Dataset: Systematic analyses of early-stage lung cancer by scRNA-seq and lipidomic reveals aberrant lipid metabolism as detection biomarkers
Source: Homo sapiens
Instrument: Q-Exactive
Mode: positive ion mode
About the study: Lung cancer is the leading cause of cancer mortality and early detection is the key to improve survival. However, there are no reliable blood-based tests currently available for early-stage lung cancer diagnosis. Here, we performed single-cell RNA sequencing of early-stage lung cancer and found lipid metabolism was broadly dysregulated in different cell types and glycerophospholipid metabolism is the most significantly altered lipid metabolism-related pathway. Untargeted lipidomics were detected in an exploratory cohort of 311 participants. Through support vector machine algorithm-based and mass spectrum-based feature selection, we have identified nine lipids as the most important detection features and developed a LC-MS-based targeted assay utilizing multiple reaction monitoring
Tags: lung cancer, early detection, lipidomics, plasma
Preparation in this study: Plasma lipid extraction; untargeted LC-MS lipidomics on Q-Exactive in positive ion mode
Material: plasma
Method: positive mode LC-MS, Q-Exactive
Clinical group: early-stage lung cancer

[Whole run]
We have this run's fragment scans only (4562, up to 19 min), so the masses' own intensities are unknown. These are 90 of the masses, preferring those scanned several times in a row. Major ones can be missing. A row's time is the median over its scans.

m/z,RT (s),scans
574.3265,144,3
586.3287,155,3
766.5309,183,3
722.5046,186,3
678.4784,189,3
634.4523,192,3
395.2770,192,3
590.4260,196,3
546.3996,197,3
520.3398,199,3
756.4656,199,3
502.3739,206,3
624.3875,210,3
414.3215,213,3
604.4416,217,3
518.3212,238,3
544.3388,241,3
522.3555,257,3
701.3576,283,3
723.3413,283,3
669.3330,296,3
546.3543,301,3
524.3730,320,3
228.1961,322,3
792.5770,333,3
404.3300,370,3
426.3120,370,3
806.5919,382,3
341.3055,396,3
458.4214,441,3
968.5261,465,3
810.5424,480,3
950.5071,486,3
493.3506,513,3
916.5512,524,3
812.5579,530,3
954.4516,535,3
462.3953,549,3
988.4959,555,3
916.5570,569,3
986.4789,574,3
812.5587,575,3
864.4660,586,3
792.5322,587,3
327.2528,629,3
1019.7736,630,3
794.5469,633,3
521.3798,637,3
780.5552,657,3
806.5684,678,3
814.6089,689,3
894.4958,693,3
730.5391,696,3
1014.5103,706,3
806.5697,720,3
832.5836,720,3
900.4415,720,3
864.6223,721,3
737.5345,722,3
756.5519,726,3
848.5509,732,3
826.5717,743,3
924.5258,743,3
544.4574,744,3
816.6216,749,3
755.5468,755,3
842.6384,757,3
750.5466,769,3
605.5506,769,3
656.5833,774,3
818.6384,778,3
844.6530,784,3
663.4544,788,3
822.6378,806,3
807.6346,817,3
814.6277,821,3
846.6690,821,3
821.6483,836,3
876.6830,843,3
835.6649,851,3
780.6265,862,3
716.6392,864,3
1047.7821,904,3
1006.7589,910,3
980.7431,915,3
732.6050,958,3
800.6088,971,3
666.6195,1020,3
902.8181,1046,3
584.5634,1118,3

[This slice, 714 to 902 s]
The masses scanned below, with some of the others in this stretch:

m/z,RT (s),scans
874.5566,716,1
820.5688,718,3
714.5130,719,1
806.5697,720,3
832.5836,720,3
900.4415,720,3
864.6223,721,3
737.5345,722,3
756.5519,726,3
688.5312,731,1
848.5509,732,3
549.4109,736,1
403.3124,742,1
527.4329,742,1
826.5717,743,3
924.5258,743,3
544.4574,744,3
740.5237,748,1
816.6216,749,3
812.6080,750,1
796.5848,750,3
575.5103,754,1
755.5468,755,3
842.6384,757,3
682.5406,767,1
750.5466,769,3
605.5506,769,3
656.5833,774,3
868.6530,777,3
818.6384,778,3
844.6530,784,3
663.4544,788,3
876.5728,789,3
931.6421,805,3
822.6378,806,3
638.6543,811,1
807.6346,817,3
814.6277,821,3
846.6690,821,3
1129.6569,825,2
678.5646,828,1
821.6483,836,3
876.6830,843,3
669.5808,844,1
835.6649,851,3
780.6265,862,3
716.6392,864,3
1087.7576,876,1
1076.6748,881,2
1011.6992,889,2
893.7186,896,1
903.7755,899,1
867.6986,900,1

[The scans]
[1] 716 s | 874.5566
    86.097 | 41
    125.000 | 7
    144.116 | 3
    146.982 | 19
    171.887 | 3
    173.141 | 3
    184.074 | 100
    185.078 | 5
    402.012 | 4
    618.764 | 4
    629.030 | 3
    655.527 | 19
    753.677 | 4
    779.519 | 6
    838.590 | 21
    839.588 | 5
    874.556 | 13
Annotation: The ion is C47H82NNaO10P+. Likely class: Glycerophospholipids. This ion alone may not settle the call.
Peak formulas, by exact mass: m/z 86.097 C5H12N+; m/z 146.982 C2H5NaO4P+; m/z 779.519 C42H77NaO9P+; m/z 874.556 C47H82NNaO10P+ precursor

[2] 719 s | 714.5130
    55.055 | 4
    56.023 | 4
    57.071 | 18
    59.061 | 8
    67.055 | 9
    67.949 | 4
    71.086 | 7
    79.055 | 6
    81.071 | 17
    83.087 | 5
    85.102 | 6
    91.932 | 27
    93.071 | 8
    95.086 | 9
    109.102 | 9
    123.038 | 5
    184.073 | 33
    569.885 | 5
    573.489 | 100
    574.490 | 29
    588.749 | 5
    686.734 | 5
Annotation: Best ion formula, uncertain: C39H73NO8P+. Likely class: Glycerophospholipids.
Peak formulas, by exact mass: m/z 57.071 C4H9+; m/z 67.055 C5H7+; m/z 71.086 C5H11+; m/z 79.055 C6H7+; m/z 81.071 C6H9+; m/z 83.087 C6H11+; m/z 85.102 C6H13+; m/z 93.071 C7H9+; m/z 95.086 C7H11+; m/z 109.102 C8H13+; m/z 184.073 C5H15NO4P+; m/z 573.489 C37H65O4+

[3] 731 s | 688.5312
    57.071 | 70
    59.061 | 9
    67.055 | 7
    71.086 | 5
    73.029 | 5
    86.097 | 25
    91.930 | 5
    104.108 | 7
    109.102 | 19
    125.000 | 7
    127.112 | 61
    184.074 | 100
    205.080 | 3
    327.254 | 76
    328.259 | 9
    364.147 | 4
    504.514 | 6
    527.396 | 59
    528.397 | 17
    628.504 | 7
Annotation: [M+H]+ of PC O-30:2, C38H74NO7P (rule-based lipid annotation).
Peak formulas, by exact mass: m/z 57.071 C4H9+; m/z 67.055 C5H7+; m/z 71.086 C5H11+; m/z 73.029 C3H5O2+; m/z 86.097 C5H12N+; m/z 104.108 C5H14NO+; m/z 109.102 C8H13+; m/z 125.000 C2H6O4P+; m/z 127.112 C8H15O+; m/z 184.074 C5H15NO4P+; m/z 327.254 C19H35O4+; m/z 504.514 C34H66NO+

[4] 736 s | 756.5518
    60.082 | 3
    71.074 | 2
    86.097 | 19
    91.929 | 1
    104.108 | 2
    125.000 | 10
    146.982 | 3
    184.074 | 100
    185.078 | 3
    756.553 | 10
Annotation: Lipid PC 34:3 (C42H78NO8P, [M+H]+); chains and positions are not fixed.
Peak formulas, by exact mass: m/z 86.097 C5H12N+; m/z 125.000 C2H6O4P+; m/z 184.074 C5H15NO4P+; m/z 756.553 C42H79NO8P+ precursor

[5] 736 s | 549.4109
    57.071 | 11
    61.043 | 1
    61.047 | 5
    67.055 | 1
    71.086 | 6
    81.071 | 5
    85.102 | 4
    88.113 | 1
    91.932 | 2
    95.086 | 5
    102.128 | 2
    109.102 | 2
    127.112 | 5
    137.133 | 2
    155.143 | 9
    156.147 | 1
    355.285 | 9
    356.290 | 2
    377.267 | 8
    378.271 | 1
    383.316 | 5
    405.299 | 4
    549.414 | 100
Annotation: Ion C31H58NaO6+, likely [M+Na]+ of C31H58O6; structure open. Likely class: Glycerolipids.
Peak formulas, by exact mass: m/z 57.071 C4H9+; m/z 67.055 C5H7+; m/z 71.086 C5H11+; m/z 81.071 C6H9+; m/z 85.102 C6H13+; m/z 95.086 C7H11+; m/z 109.102 C8H13+; m/z 127.112 C8H15O+; m/z 137.133 C10H17+; m/z 155.143 C10H19O+; m/z 377.267 C21H38NaO4+; m/z 405.299 C23H42NaO4+; m/z 549.414 C31H58NaO6+ precursor

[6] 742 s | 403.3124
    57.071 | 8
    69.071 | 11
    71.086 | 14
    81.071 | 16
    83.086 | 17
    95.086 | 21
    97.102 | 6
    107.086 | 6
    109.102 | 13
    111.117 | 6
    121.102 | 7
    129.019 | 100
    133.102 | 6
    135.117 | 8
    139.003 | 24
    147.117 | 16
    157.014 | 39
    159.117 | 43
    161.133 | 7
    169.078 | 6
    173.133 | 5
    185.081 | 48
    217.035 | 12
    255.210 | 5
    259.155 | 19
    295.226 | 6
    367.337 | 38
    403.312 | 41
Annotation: Mass differences fit HCl to 367.337. Low-mass fragments fit 133.102 C10H13+, 121.102 C9H13+, 111.117 C8H15+, 109.102 C8H13+, 107.086 C8H11+, 97.102 C7H13+, 95.086 C7H11+, 83.086 C6H11+, 81.071 C6H9+, 71.086 C5H11+, 69.071 C5H9+, 57.071 C4H9+.

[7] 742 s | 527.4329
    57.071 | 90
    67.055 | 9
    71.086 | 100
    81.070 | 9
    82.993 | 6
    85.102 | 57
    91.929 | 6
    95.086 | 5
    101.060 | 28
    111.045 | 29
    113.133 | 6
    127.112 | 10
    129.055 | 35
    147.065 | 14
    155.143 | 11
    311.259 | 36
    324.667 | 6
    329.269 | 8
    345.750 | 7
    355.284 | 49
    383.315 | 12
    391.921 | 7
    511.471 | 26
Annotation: Best ion formula, uncertain: C31H59O6+.
Peak formulas, by exact mass: m/z 57.071 C4H9+; m/z 67.055 C5H7+; m/z 71.086 C5H11+; m/z 81.070 C6H9+; m/z 85.102 C6H13+; m/z 95.086 C7H11+; m/z 101.060 C5H9O2+; m/z 111.045 C6H7O2+; m/z 113.133 C8H17+; m/z 127.112 C8H15O+; m/z 129.055 C6H9O3+; m/z 147.065 C6H11O4+; m/z 155.143 C10H19O+; m/z 311.259 C19H35O3+; m/z 329.269 C19H37O4+; m/z 355.284 C21H39O4+; m/z 383.315 C23H43O4+

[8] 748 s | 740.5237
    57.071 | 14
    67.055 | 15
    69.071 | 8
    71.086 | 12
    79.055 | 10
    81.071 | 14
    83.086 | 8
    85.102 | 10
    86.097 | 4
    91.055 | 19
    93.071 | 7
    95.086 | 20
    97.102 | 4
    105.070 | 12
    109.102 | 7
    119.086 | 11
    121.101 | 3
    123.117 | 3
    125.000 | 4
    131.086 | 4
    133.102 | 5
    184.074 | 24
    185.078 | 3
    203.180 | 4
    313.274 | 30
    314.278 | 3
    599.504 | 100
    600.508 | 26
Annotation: The ion is C41H75NO8P+.
Peak formulas, by exact mass: m/z 57.071 C4H9+; m/z 67.055 C5H7+; m/z 69.071 C5H9+; m/z 71.086 C5H11+; m/z 79.055 C6H7+; m/z 81.071 C6H9+; m/z 83.086 C6H11+; m/z 85.102 C6H13+; m/z 91.055 C7H7+; m/z 93.071 C7H9+; m/z 95.086 C7H11+; m/z 105.070 C8H9+; m/z 109.102 C8H13+; m/z 119.086 C9H11+; m/z 133.102 C10H13+; m/z 184.074 C5H15NO4P+; m/z 313.274 C19H37O3+; m/z 599.504 C39H67O4+

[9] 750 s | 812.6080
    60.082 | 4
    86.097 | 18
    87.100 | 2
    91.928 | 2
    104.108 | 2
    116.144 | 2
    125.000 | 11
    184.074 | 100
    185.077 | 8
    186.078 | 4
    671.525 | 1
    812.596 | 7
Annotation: Lipid PC 38:3 (C46H86NO8P, [M+H]+); chains and positions are not fixed.
Peak formulas, by exact mass: m/z 86.097 C5H12N+; m/z 125.000 C2H6O4P+; m/z 184.074 C5H15NO4P+

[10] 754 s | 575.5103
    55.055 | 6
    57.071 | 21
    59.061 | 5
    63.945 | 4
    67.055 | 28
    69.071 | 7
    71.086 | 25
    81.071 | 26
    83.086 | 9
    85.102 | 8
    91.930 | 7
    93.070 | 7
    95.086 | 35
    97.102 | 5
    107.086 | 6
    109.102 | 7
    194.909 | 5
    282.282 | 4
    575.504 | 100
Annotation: Ion C37H67O4+, likely [M+H-H2O]+ of C37H68O5; structure open. Likely class: Glycerolipids.
Peak formulas, by exact mass: m/z 55.055 C4H7+; m/z 57.071 C4H9+; m/z 67.055 C5H7+; m/z 69.071 C5H9+; m/z 71.086 C5H11+; m/z 81.071 C6H9+; m/z 83.086 C6H11+; m/z 85.102 C6H13+; m/z 93.070 C7H9+; m/z 95.086 C7H11+; m/z 97.102 C7H13+; m/z 107.086 C8H11+; m/z 109.102 C8H13+; m/z 575.504 C37H67O4+ precursor

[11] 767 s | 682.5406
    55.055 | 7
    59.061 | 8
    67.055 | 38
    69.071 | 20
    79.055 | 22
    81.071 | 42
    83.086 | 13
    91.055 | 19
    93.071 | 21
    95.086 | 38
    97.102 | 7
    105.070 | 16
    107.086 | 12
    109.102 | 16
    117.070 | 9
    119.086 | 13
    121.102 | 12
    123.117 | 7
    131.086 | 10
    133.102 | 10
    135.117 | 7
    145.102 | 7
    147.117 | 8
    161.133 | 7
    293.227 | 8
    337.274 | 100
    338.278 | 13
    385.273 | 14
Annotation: Tentative: DG 18:2_22:6 (C43H68O5, [M+NH4]+).
Peak formulas, by exact mass: m/z 79.055 C6H7+; m/z 81.071 C6H9+; m/z 83.086 C6H11+; m/z 93.071 C7H9+; m/z 95.086 C7H11+; m/z 105.070 C8H9+; m/z 107.086 C8H11+; m/z 109.102 C8H13+; m/z 117.070 C9H9+; m/z 119.086 C9H11+; m/z 121.102 C9H13+; m/z 123.117 C9H15+; m/z 131.086 C10H11+; m/z 133.102 C10H13+; m/z 145.102 C11H13+; m/z 147.117 C11H15+; m/z 161.133 C12H17+; m/z 293.227 C22H29+; m/z 337.274 C21H37O3+; m/z 385.273 C25H37O3+

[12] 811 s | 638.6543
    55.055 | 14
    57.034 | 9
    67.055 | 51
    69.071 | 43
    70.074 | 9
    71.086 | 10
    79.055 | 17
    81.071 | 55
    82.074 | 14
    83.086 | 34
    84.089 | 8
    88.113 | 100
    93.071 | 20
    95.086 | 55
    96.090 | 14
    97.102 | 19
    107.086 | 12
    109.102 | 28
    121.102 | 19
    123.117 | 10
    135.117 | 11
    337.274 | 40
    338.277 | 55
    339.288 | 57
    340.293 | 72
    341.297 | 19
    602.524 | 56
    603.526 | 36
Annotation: Low-mass fragments fit 123.117 C9H15+, 121.102 C9H13+, 109.102 C8H13+, 107.086 C8H11+, 97.102 C7H13+, 95.086 C7H11+, 93.071 C7H9+, 88.113 C5H14N+, 83.086 C6H11+, 81.071 C6H9+, 79.055 C6H7+, 71.086 C5H11+, 69.071 C5H9+, 67.055 C5H7+, 57.034 C3H5O+, 55.055 C4H7+.

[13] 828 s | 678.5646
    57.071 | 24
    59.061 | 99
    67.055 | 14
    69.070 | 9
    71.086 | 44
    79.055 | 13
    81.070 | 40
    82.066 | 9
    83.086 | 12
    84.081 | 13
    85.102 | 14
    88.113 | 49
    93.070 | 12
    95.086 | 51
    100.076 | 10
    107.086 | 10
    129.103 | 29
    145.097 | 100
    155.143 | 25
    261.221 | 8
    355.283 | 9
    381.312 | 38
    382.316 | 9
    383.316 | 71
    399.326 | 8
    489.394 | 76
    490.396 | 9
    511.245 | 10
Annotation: The ion is C41H76NO6+. Likely class: Glycerolipids.
Peak formulas, by exact mass: m/z 57.071 C4H9+; m/z 67.055 C5H7+; m/z 69.070 C5H9+; m/z 71.086 C5H11+; m/z 79.055 C6H7+; m/z 81.070 C6H9+; m/z 83.086 C6H11+; m/z 85.102 C6H13+; m/z 93.070 C7H9+; m/z 95.086 C7H11+; m/z 107.086 C8H11+; m/z 155.143 C10H19O+; m/z 261.221 C18H29O+; m/z 355.283 C21H39O4+; m/z 383.316 C23H43O4+; m/z 489.394 C31H53O4+

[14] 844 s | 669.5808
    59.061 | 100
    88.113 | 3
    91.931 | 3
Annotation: Best ion formula, uncertain: C39H77N2O6+. This ion alone may not settle the call.
Peak formulas, by exact mass: m/z 59.061 C2H7N2+

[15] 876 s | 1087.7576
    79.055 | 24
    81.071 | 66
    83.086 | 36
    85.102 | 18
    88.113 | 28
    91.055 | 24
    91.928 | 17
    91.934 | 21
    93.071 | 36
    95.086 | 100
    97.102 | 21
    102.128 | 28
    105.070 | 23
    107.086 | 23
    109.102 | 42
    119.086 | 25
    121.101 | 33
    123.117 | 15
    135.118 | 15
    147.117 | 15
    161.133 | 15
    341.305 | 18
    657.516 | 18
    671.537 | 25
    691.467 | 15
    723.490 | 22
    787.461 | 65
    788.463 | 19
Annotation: Low-mass fragments fit 147.117 C11H15+, 135.118 C10H15+, 109.102 C8H13+, 107.086 C8H11+, 105.070 C8H9+, 102.128 C6H16N+, 97.102 C7H13+, 95.086 C7H11+, 93.071 C7H9+, 91.055 C7H7+, 88.113 C5H14N+, 85.102 C6H13+, 83.086 C6H11+, 81.071 C6H9+, 79.055 C6H7+. Possible markers: 91.055 (benzyl or tropylium).

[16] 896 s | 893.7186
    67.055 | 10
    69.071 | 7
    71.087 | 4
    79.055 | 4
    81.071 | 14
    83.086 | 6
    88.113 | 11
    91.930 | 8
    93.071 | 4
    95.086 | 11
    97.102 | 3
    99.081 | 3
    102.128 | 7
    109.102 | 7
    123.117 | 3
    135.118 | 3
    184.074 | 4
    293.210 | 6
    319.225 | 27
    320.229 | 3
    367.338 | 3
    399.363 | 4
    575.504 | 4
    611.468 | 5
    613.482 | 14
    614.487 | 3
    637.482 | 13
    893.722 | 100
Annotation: Best ion formula, uncertain: C55H98NaO7+.
Peak formulas, by exact mass: m/z 67.055 C5H7+; m/z 69.071 C5H9+; m/z 71.087 C5H11+; m/z 79.055 C6H7+; m/z 81.071 C6H9+; m/z 83.086 C6H11+; m/z 93.071 C7H9+; m/z 95.086 C7H11+; m/z 97.102 C7H13+; m/z 99.081 C6H11O+; m/z 109.102 C8H13+; m/z 123.117 C9H15+; m/z 135.118 C10H15+; m/z 293.210 C16H30NaO3+; m/z 319.225 C18H32NaO3+; m/z 637.482 C39H66NaO5+; m/z 893.722 C55H98NaO7+ precursor

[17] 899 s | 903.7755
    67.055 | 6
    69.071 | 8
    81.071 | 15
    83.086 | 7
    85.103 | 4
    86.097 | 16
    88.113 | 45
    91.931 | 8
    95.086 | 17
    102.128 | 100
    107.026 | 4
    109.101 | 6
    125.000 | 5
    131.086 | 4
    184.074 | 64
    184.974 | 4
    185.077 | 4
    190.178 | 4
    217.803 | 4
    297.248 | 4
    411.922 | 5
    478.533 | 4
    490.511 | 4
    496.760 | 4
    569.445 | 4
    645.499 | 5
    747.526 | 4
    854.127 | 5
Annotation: Low-mass fragments fit 102.128 C6H16N+, 95.086 C7H11+, 88.113 C5H14N+, 86.097 C5H12N+, 83.086 C6H11+, 81.071 C6H9+, 69.071 C5H9+, 67.055 C5H7+.

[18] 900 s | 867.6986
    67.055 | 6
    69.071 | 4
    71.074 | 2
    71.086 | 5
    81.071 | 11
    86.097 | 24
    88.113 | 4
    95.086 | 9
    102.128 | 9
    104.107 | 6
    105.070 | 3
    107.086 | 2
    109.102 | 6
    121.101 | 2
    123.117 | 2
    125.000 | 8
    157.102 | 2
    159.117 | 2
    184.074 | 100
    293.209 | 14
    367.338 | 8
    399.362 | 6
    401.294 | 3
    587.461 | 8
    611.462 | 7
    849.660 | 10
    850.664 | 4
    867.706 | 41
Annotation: Low-mass fragments fit 109.102 C8H13+, 104.107 C5H14NO+, 102.128 C6H16N+, 95.086 C7H11+, 86.097 C5H12N+, 81.071 C6H9+, 67.055 C5H7+.

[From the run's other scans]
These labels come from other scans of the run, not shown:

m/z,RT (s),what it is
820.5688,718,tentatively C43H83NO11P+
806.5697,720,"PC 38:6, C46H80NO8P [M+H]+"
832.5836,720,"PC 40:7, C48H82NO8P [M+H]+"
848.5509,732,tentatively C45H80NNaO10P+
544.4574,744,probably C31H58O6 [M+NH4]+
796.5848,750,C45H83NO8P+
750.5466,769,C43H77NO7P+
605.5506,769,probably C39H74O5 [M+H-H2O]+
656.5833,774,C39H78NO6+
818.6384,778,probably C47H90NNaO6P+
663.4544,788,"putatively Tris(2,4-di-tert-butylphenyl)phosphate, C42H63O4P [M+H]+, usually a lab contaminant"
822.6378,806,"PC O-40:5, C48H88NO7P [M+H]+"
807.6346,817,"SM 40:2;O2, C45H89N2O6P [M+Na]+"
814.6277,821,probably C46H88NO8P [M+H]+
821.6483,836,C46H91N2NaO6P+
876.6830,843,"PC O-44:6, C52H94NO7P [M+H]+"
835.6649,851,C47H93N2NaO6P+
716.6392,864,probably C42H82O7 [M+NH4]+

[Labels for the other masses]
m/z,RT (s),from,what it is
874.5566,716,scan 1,probably C47H82NNaO10P+
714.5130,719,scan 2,tentatively C39H73NO8P+
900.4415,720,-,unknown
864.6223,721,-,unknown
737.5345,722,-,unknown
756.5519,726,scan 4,"PC 34:3, C42H78NO8P [M+H]+"
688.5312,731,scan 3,"PC O-30:2, C38H74NO7P [M+H]+"
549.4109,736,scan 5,probably C31H58O6 [M+Na]+
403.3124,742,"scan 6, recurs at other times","unknown (perhaps background, or a peak's tail)"
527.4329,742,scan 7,tentatively C31H59O6+
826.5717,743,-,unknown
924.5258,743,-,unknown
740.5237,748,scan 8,C41H75NO8P+
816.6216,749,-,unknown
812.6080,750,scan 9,"PC 38:3, C46H86NO8P [M+H]+"
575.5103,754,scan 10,probably C37H68O5 [M+H-H2O]+
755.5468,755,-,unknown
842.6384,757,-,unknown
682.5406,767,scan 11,"tentatively DG 18:2_22:6 or an isomer, C43H68O5 [M+NH4]+"
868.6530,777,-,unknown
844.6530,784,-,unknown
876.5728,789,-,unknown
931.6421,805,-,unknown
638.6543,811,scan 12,unknown
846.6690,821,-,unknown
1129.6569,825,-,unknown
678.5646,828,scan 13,C41H76NO6+
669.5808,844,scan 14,tentatively C39H77N2O6+
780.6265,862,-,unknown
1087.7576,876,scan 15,unknown
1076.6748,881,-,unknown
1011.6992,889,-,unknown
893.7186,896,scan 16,tentatively C55H98NaO7+
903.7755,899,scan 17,unknown
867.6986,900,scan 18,unknown